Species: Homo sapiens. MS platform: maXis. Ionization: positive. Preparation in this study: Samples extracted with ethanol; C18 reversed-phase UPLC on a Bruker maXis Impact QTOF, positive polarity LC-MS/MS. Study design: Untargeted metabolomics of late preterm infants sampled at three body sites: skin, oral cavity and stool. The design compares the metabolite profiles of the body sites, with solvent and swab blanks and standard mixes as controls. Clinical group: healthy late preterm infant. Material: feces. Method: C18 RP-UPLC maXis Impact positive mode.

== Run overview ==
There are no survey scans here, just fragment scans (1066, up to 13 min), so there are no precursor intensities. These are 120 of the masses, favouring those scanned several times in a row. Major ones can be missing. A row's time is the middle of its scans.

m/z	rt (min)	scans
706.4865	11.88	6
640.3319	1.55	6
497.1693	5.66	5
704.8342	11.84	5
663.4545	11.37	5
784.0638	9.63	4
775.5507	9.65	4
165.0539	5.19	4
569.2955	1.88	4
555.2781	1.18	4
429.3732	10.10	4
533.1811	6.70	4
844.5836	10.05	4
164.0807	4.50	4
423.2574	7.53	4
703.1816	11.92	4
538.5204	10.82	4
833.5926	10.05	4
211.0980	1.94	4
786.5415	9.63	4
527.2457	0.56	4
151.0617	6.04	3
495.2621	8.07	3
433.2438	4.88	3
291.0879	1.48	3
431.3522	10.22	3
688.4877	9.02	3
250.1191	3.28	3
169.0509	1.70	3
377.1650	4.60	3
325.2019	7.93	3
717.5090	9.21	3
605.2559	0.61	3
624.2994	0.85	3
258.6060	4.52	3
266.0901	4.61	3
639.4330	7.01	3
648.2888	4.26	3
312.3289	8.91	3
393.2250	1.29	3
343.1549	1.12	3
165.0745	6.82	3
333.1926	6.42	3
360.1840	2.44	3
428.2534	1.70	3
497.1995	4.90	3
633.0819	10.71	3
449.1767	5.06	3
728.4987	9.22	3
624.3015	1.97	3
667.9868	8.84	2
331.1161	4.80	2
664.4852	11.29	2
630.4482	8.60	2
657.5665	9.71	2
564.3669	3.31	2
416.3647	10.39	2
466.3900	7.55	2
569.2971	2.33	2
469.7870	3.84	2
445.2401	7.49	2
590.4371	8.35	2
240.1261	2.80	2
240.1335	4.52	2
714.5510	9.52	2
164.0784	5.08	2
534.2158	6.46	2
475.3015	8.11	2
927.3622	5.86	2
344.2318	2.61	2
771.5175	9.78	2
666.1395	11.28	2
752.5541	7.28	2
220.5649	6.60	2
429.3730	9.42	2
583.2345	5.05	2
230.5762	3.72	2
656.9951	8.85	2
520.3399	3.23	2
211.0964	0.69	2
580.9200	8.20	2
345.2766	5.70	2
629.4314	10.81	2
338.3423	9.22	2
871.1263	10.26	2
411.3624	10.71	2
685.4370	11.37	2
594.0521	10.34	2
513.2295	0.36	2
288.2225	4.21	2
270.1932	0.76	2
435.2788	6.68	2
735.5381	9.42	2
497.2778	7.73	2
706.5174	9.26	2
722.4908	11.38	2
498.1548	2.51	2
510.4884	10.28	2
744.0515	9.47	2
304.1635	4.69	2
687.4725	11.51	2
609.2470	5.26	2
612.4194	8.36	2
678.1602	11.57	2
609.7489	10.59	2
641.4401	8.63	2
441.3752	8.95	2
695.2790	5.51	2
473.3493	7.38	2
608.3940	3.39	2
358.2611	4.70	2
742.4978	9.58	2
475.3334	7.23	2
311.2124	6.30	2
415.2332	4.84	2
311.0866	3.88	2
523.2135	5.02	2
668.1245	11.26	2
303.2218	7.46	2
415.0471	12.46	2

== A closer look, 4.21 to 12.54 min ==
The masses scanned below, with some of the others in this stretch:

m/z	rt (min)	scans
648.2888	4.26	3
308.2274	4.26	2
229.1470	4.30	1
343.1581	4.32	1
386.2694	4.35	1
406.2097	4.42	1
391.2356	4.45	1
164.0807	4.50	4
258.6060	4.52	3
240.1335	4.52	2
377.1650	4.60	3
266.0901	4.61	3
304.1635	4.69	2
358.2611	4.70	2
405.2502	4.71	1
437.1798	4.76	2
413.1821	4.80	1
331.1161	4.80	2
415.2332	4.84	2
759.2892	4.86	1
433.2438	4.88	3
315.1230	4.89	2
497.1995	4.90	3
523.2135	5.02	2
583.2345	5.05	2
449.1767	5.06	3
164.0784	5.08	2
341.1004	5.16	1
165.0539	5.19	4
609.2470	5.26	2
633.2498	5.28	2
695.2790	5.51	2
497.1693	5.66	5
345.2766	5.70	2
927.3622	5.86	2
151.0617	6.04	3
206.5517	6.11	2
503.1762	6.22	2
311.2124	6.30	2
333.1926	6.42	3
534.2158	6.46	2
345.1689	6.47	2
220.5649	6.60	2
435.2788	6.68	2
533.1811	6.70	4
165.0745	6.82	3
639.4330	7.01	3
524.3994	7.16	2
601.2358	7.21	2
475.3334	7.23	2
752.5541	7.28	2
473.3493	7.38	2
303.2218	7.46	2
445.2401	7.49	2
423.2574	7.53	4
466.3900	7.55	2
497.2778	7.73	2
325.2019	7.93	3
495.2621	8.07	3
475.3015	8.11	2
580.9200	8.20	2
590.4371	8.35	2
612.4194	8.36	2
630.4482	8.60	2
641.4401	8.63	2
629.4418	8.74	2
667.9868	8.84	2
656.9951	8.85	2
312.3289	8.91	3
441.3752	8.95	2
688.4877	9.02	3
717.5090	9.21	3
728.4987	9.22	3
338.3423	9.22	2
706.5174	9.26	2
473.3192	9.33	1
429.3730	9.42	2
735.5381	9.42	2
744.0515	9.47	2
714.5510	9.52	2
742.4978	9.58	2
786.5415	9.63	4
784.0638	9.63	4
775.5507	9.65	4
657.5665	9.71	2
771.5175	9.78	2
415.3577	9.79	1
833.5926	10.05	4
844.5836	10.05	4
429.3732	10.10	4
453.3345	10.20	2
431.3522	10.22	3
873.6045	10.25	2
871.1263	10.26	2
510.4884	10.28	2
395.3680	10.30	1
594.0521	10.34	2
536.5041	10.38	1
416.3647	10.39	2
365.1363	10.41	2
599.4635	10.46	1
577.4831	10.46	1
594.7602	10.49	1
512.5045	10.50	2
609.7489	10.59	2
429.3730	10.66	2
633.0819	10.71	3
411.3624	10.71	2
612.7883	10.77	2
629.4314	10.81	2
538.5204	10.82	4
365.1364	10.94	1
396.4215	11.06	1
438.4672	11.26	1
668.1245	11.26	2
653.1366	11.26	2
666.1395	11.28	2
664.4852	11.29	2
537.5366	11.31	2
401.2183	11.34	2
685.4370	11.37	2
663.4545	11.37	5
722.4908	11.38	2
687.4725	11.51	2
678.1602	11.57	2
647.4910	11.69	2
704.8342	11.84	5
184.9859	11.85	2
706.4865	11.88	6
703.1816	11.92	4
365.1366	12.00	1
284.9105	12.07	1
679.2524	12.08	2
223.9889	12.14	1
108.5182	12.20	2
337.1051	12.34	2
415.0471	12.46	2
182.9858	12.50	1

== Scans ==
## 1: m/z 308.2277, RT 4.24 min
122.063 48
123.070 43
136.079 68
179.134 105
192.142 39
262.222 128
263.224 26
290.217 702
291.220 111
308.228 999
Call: Losses from the precursor: H2O to 290.217, CH2O2 to 262.222.

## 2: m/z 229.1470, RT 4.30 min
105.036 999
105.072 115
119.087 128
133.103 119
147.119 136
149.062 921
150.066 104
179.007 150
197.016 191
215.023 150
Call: No annotation.

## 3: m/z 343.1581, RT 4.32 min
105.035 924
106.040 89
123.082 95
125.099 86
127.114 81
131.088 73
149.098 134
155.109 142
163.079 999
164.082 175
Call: Ion formula C20H23O5+; adduct and structure open. A better scan would help confirm this.
Fragment ions: 105.035 C7H5O+; 123.082 C8H11O+; 127.114 C8H15O+; 149.098 C10H13O+; 155.109 C9H15O2+

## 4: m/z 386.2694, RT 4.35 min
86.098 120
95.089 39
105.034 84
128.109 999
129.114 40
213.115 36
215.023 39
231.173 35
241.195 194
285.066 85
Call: Best ion formula, uncertain: C19H36N3O5+. A better scan would help confirm this.
Fragment ions: 86.098 C5H12N+; 105.034 C7H5O+; 128.109 C7H14NO+

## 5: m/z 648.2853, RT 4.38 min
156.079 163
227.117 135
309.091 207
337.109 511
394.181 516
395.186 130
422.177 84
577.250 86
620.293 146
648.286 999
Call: Losses from the precursor: CO to 620.293. Candidate ion formulas, none certain: C36H42NO10+, score 0.27.

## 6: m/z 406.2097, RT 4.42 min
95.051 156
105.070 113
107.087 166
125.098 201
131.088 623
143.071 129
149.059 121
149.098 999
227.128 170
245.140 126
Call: Best ion formula, uncertain: C18H32NO9+. A better scan would help confirm this.
Fragment ions: 95.051 C6H7O+; 105.070 C8H9+; 107.087 C8H11+; 125.098 C8H13O+; 131.088 C10H11+; 143.071 C7H11O3+; 149.059 C9H9O2+; 149.098 C10H13O+; 227.128 C12H19O4+; 245.140 C12H21O5+

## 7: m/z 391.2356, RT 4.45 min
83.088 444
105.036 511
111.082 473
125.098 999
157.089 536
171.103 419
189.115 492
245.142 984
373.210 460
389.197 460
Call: Best ion formula, uncertain: C19H35O8+.
Fragment ions: 105.036 C7H5O+; 111.082 C7H11O+; 125.098 C8H13O+; 171.103 C9H15O3+; 189.115 C9H17O4+; 245.142 C12H21O5+

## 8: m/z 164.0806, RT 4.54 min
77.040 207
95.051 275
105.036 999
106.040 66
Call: Best ion formula, uncertain: C10H11O2+. What was isolated is the M+1 isotope of that ion.

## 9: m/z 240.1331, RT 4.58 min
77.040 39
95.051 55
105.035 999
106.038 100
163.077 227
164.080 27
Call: Candidate ion formulas, none certain: C11H18N3O3+, score 0.27.

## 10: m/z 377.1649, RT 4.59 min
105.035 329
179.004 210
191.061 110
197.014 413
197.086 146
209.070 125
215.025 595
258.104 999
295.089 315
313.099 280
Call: Candidate ion formulas, none certain: C18H25N4O3S+, score 0.17.

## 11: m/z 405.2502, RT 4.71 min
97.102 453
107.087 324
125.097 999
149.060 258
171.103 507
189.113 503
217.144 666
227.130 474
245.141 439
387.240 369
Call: Best ion formula, uncertain: C20H37O8+.
Fragment ions: 97.102 C7H13+; 107.087 C8H11+; 125.097 C8H13O+; 149.060 C9H9O2+; 171.103 C9H15O3+; 189.113 C9H17O4+; 217.144 C11H21O4+; 227.130 C12H19O4+; 245.141 C12H21O5+; 387.240 C20H35O7+

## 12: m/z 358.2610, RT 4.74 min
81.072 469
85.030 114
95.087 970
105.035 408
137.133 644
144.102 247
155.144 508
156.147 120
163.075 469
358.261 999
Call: Likely formula C19H35NO5 ([M+H]+, ion C19H36NO5+).
Fragment ions: 81.072 C6H9+; 85.030 C4H5O2+; 95.087 C7H11+; 105.035 C7H5O+; 137.133 C10H17+; 144.102 C7H14NO2+; 155.144 C10H19O+; 163.075 C10H11O2+; 358.261 C19H36NO5+ precursor

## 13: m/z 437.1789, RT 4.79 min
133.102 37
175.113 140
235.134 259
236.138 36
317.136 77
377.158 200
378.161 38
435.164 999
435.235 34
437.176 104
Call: Likely formula C20H30O9 ([M+Na]+, ion C20H30NaO9+).

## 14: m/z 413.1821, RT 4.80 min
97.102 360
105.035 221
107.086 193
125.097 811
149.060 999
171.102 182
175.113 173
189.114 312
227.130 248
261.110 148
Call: Likely formula C20H28O9 ([M+H]+, ion C20H29O9+). A better scan would help confirm this.
Fragment ions: 97.102 C7H13+; 105.035 C7H5O+; 107.086 C8H11+; 125.097 C8H13O+; 149.060 C9H9O2+; 171.102 C9H15O3+; 175.113 C12H15O+; 189.114 C9H17O4+; 227.130 C12H19O4+; 261.110 C15H17O4+

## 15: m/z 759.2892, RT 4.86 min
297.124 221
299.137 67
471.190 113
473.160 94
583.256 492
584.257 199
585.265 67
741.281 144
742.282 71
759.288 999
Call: Likely formula C39H42N4O12 ([M+H]+, ion C39H43N4O12+).
Fragment ions: 741.281 C39H41N4O11+; 759.288 C39H43N4O12+ precursor

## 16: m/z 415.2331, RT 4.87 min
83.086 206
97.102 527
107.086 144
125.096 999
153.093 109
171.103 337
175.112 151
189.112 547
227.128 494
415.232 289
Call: Best ion formula, uncertain: C21H35O8+.
Fragment ions: 83.086 C6H11+; 97.102 C7H13+; 107.086 C8H11+; 125.096 C8H13O+; 153.093 C9H13O2+; 171.103 C9H15O3+; 175.112 C12H15O+; 189.112 C9H17O4+; 227.128 C12H19O4+; 415.232 C21H35O8+ precursor

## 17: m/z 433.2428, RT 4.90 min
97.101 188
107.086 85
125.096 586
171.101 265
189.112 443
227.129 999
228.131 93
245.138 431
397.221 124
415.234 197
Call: Reads as magnesium adduct ion (MgC18H39N3O5S+).

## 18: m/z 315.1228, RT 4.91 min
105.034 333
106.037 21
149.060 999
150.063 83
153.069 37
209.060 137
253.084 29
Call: [M+H]+ of C18H18O5; best candidate, uncertain: Diethylene glycol dibenzoate, O=C(OCCOCCOC(=O)c1ccccc1)c1ccccc1.
Fragment ions: 105.034 C7H5O+; 149.060 C9H9O2+; 209.060 C14H9O2+
Chance of each structure for C18H18O5 [M+H]+: Diethylene glycol dibenzoate, O=C(OCCOCCOC(=O)c1ccccc1)c1ccccc1: 0.52; O=C(OCCOCCO)c1ccc(C(=O)c2ccccc2)cc1 (in silico): 0.08; none of these: 0.40

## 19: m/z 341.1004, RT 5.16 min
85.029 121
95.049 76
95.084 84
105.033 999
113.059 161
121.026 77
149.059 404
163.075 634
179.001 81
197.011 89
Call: Candidate ion formulas, none certain: C14H17N2O8+, score 0.15.

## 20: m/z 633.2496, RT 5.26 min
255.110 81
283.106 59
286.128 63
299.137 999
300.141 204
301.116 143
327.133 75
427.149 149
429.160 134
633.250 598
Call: Candidate ion formulas, none certain: C27H41N2O15+, score 0.16.

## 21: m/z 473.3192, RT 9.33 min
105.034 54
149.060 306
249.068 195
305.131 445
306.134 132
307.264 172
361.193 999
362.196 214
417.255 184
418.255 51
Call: Likely formula C29H45O3P ([M+H]+, ion C29H46O3P+). A better scan would help confirm this.
Fragment ions: 249.068 C13H14O3P+; 305.131 C17H22O3P+; 361.193 C21H30O3P+; 417.255 C25H38O3P+
Chance of each structure for C29H45O3P [M+H]+: CC(C)(C)c1ccc(OP(C)(=O)Oc2ccc(C(C)(C)C)cc2C(C)(C)C)c(C(C)(C)C)c1: 0.22; bis(2,4-ditert-butylphenyl) methyl phosphite, COP(Oc1ccc(C(C)(C)C)cc1C(C)(C)C)Oc1ccc(C(C)(C)C)cc1C(C)(C)C: 0.12; Cc1cc(C(C)(C)C)c(OP(O)Oc2ccc(C(C)(C)C)cc2C(C)(C)C)c(C(C)(C)C)c1: 0.10; none of these: 0.56

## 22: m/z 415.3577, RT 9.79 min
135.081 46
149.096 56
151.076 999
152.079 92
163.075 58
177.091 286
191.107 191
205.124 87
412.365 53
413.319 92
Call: Best ion formula, uncertain: C28H47O2+.
Fragment ions: 135.081 C9H11O+; 149.096 C10H13O+; 151.076 C9H11O2+; 163.075 C10H11O2+; 177.091 C11H13O2+; 191.107 C12H15O2+; 205.124 C13H17O2+
Chance of each structure for C28H46O2 [M+H]+: CC(C)=CCCC(C)CCCC(C)CCCC1(C)CCc2cc(O)c(C)c(C)c2O1: 0.28; CC(C)=CCCC(C)CCCC(C)CCCC1(C)CCc2c(C)c(O)cc(C)c2O1: 0.13; none of these: 0.59

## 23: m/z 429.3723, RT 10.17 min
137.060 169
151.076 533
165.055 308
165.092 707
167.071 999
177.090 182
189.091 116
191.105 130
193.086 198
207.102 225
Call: Ion formula C29H49O2+; adduct and structure open. A better scan would help confirm this.
Fragment ions: 137.060 C8H9O2+; 151.076 C9H11O2+; 165.092 C10H13O2+; 177.090 C11H13O2+; 189.091 C12H13O2+; 191.105 C12H15O2+

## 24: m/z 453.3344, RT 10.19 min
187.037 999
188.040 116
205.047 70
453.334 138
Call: Best ion formula, uncertain: C28H46NaO3+.
Fragment ions: 187.037 C9H8NaO3+; 453.334 C28H46NaO3+ precursor
Chance of each structure for C28H46O3 [M+Na]+: Cc1c(O)cc2c(c1C=O)OC(C)(CCCC(C)CCCC(C)CCCC(C)C)CC2: 0.11; Cc1cc(O)c(C=O)c2c1OC(C)(CCCC(C)CCCC(C)CCCC(C)C)CC2: 0.10; CC(=O)c1c(O)ccc2c1OC(C)(CCCC(C)CCCC(C)CCCC(C)C)CC2: 0.06; CC(=O)c1cc2c(cc1O)OC(C)(CCCC(C)CCCC(C)CCCC(C)C)CC2: 0.04; none of these: 0.69

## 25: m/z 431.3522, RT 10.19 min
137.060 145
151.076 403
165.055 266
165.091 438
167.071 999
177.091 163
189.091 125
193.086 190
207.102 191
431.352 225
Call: Best ion formula, uncertain: C28H47O3+. A better scan would help confirm this.
Fragment ions: 137.060 C8H9O2+; 151.076 C9H11O2+; 165.055 C9H9O3+; 165.091 C10H13O2+; 167.071 C9H11O3+; 177.091 C11H13O2+; 189.091 C12H13O2+; 193.086 C11H13O3+; 207.102 C12H15O3+; 431.352 C28H47O3+ precursor
Chance of each structure for C28H46O3 [M+H]+: CC1=C(C)C2=C(CCC(C)(CCCC(C)CCCC(C)CCCC(C)C)O2)C(=O)C1=O: 0.07; CC(=CCC1=C(O)C(C)=C(C)C(=O)C1=O)CCCC(C)CCCC(C)CCCC(C)C: 0.04; Cc1c(O)cc2c(c1C)OC(C)(CCCC(C)CCCC(C)CCCC(C)C)CC2=O: 0.03; none of these: 0.86

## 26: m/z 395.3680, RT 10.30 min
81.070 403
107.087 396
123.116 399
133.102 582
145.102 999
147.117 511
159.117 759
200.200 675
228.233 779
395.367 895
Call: Best ion formula, uncertain: C29H47+.
Fragment ions: 81.070 C6H9+; 107.087 C8H11+; 123.116 C9H15+; 133.102 C10H13+; 145.102 C11H13+; 147.117 C11H15+; 159.117 C12H15+; 395.367 C29H47+ precursor

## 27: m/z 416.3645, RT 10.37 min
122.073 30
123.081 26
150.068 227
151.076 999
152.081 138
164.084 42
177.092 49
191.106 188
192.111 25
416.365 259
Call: Candidate ion formulas, none certain: C26H46N3O+, score 0.48.

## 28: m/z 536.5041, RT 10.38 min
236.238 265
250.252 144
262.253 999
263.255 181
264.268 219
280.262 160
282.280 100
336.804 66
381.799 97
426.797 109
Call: Likely formula C34H65NO3 ([M+H]+, ion C34H66NO3+). A better scan would help confirm this.
Fragment ions: 236.238 C16H30N+; 250.252 C17H32N+; 262.253 C18H32N+; 264.268 C18H34N+; 280.262 C18H34NO+; 282.280 C18H36NO+

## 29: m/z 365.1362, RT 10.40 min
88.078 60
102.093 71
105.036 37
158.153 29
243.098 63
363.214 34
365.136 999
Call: Best ion formula, uncertain: C20H22NaO5+. A better scan would help confirm this.

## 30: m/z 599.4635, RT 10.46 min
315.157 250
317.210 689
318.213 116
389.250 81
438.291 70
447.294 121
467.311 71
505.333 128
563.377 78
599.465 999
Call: Best ion formula, uncertain: C36H64NaO5+. A better scan would help confirm this.

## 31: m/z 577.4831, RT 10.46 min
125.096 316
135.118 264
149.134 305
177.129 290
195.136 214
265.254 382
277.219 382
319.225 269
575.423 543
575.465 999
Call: Best ion formula, uncertain: C36H65O5+.
Fragment ions: 125.096 C8H13O+; 135.118 C10H15+; 149.134 C11H17+; 177.129 C12H17O+; 265.254 C18H33O+; 277.219 C18H29O2+; 319.225 C20H31O3+

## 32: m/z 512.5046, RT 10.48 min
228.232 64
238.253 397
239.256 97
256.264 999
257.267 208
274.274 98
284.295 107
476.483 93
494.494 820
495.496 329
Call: Likely formula C32H65NO3 ([M+H]+, ion C32H66NO3+).
Fragment ions: 228.232 C14H30NO+; 238.253 C16H32N+; 256.264 C16H34NO+; 274.274 C16H36NO2+; 284.295 C18H38NO+; 476.483 C32H62NO+; 494.494 C32H64NO2+

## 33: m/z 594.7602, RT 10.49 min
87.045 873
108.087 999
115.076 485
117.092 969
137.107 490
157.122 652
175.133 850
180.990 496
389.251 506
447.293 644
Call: Small ions: 87.045 C4H7O2+.

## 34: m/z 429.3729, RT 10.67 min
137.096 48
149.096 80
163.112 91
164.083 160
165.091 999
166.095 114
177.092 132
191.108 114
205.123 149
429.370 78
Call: Likely formula C29H48O2 ([M+H]+, ion C29H49O2+). Likely class: Prenol lipids.
Fragment ions: 137.096 C9H13O+; 149.096 C10H13O+; 163.112 C11H15O+; 165.091 C10H13O2+; 177.092 C11H13O2+; 191.108 C12H15O2+; 205.123 C13H17O2+; 429.370 C29H49O2+ precursor

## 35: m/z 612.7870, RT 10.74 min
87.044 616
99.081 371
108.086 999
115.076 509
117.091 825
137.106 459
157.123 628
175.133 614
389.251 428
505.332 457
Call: Small ions: 87.044 C4H7O2+.

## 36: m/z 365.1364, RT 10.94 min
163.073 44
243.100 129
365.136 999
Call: Ion formula C20H22NaO5+; adduct and structure open. A better scan would help confirm this.
Fragment ions: 163.073 C8H12NaO2+; 365.136 C20H22NaO5+ precursor

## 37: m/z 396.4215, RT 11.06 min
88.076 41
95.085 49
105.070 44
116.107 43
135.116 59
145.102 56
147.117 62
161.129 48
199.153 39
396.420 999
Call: Best ion formula, uncertain: C26H54NO+. A better scan would help confirm this.

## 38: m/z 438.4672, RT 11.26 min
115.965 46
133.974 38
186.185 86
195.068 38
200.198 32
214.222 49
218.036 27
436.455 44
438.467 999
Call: Likely formula C29H59NO ([M+H]+, ion C29H60NO+).

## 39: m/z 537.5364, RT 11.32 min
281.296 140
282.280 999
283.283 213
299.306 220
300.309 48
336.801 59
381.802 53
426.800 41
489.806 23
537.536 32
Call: Tentatively N-[2-(hexadecanoylamino)ethyl]hexadecanamide, CCCCCCCCCCCCCCCC(=O)NCCNC(=O)CCCCCCCCCCCCCCC or a related isomer (C34H68N2O2, [M+H]+).
Fragment ions: 281.296 C18H37N2+; 282.280 C18H36NO+; 299.306 C18H39N2O+; 537.536 C34H69N2O2+ precursor

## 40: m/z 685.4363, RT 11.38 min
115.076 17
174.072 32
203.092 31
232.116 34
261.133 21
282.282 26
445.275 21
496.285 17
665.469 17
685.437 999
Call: Best ion formula, uncertain: C42H63NaO4P+. This ion alone may not settle the call.

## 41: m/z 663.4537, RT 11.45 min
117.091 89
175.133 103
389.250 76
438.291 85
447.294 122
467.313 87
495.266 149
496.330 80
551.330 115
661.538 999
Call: Ion formula C42H64O4P+; adduct and structure open. A better scan would help confirm this. Some main peaks are unassigned, so the spectrum may be mixed.

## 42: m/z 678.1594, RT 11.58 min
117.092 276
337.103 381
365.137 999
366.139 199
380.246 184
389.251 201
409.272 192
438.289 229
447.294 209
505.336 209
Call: No confident match or formula.

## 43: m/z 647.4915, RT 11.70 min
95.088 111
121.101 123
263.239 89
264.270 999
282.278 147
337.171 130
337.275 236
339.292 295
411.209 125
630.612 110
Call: Small ions: 95.088 C7H11+.

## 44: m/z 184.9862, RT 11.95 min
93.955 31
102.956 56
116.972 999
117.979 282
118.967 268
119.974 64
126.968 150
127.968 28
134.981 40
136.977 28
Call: Likely inorganic or metal-containing ion.

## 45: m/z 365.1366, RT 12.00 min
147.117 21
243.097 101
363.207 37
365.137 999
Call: Best ion formula, uncertain: C20H22NaO5+. A better scan would help confirm this.

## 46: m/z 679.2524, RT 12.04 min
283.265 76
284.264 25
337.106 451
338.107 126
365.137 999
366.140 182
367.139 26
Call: Candidate ion formulas, none certain: C33H44O13P+, score 0.16.

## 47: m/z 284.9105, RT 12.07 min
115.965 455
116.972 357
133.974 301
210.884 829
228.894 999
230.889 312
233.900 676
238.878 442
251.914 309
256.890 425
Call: Likely inorganic or metal-containing ion.

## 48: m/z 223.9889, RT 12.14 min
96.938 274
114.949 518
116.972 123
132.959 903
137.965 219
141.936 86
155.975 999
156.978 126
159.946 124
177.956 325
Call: Likely inorganic or metal-containing ion.

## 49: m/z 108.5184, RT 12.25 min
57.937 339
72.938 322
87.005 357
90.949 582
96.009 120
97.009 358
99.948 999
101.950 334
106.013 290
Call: Likely inorganic or metal-containing ion. A better scan would help confirm this.

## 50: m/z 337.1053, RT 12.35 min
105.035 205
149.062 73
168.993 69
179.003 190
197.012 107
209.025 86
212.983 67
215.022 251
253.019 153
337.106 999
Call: Best ion formula, uncertain: C18H18NaO5+. A better scan would help confirm this.

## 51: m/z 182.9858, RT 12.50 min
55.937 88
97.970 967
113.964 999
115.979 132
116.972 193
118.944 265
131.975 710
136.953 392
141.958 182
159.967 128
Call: Likely inorganic or metal-containing ion.

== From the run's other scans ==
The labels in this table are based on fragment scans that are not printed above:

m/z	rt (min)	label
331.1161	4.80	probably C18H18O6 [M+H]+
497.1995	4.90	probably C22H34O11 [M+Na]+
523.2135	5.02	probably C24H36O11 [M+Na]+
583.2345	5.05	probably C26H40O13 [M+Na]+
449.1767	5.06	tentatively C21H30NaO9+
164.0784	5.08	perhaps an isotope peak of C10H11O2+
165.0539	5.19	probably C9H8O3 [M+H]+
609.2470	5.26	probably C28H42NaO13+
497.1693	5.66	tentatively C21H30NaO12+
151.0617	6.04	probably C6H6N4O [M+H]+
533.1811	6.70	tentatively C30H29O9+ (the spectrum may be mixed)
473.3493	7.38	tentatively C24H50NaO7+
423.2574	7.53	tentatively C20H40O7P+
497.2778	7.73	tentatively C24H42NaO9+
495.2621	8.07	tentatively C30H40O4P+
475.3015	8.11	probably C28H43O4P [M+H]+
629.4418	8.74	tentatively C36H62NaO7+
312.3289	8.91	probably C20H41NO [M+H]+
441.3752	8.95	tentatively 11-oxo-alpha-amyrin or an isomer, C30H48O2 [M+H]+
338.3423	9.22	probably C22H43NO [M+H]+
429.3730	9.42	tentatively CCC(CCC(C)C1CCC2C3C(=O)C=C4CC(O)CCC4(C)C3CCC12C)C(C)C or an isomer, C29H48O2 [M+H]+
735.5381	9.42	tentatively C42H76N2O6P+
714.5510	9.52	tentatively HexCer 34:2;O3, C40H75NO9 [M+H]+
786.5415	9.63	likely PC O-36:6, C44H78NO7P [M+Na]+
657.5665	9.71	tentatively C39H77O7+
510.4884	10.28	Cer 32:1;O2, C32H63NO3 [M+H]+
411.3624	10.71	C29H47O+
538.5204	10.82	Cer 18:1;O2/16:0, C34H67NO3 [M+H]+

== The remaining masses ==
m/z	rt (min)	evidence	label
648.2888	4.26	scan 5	unlabelled
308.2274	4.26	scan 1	unlabelled
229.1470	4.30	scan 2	unlabelled
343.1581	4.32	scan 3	probably C20H23O5+
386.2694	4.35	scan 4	tentatively C19H36N3O5+
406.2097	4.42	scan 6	tentatively C18H32NO9+
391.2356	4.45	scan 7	tentatively C19H35O8+
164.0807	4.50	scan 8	perhaps an isotope peak of C10H11O2+
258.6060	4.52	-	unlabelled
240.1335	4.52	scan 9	unlabelled
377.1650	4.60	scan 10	unlabelled
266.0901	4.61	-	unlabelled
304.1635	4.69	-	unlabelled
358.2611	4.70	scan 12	probably C19H35NO5 [M+H]+
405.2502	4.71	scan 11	tentatively C20H37O8+
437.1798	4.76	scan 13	probably C20H30O9 [M+Na]+
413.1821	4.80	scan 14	probably C20H28O9 [M+H]+
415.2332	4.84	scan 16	tentatively C21H35O8+
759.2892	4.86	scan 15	probably C39H42N4O12 [M+H]+
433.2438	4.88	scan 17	probably a magnesium adduct ion
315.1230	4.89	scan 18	tentatively Diethylene glycol dibenzoate, C18H18O5 [M+H]+, usually a lab contaminant
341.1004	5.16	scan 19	unlabelled
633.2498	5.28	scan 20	unlabelled
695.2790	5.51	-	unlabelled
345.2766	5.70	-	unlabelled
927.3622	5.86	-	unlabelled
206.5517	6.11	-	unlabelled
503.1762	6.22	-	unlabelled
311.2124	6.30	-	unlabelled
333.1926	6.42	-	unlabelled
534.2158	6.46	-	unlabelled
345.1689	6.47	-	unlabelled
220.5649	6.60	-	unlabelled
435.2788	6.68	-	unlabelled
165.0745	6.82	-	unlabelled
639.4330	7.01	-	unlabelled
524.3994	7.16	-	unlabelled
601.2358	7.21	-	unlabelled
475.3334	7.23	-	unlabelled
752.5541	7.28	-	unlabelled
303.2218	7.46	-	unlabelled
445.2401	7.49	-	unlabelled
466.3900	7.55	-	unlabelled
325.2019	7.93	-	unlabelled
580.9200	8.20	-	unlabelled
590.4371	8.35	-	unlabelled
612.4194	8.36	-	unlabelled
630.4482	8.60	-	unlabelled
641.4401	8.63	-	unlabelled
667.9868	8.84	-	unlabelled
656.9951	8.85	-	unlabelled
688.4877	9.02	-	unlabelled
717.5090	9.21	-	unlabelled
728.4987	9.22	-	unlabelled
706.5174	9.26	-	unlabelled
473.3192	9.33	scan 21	probably C29H45O3P [M+H]+
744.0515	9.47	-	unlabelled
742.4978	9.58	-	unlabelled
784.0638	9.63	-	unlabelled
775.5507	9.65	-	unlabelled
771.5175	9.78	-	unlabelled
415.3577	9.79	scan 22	tentatively C28H47O2+
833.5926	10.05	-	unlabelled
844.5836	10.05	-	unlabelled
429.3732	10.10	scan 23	probably C29H49O2+
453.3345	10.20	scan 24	tentatively C28H46NaO3+
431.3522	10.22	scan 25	tentatively C28H47O3+
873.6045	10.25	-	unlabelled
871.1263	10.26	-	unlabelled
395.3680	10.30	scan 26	tentatively C29H47+
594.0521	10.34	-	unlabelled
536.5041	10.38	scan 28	probably C34H65NO3 [M+H]+
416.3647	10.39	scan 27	unlabelled
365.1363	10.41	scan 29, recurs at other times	tentatively C20H22NaO5+ (perhaps background, or a peak's tail)
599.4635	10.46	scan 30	tentatively C36H64NaO5+
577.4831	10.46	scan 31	tentatively C36H65O5+
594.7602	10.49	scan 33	unlabelled
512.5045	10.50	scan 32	probably C32H65NO3 [M+H]+
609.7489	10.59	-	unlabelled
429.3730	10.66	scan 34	probably C29H48O2 [M+H]+
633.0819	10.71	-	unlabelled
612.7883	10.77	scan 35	unlabelled
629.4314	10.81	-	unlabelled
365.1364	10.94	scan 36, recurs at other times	probably C20H22NaO5+ (perhaps background, or a peak's tail)
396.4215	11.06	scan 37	tentatively C26H54NO+
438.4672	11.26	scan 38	probably C29H59NO [M+H]+
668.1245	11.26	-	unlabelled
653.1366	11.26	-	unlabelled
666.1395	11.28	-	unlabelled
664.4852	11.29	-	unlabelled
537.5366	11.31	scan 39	tentatively N-[2-(hexadecanoylamino)ethyl]hexadecanamide or an isomer, C34H68N2O2 [M+H]+, usually a lab contaminant
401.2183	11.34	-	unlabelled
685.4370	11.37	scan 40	tentatively C42H63NaO4P+
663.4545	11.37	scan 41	probably C42H64O4P+ (the spectrum may be mixed)
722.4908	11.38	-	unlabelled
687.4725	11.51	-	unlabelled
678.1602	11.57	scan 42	unlabelled
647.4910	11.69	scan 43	unlabelled
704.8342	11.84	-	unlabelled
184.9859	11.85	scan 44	probably an inorganic or metal-containing ion
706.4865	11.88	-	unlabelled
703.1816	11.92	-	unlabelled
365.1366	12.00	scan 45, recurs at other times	tentatively C20H22NaO5+ (perhaps background, or a peak's tail)
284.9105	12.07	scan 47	probably an inorganic or metal-containing ion
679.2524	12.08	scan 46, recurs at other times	unlabelled (perhaps background, or a peak's tail)
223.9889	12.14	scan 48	probably an inorganic or metal-containing ion
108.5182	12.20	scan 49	probably an inorganic or metal-containing ion
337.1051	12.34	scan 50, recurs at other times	tentatively C18H18NaO5+ (perhaps background, or a peak's tail)
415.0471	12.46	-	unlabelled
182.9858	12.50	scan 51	probably an inorganic or metal-containing ion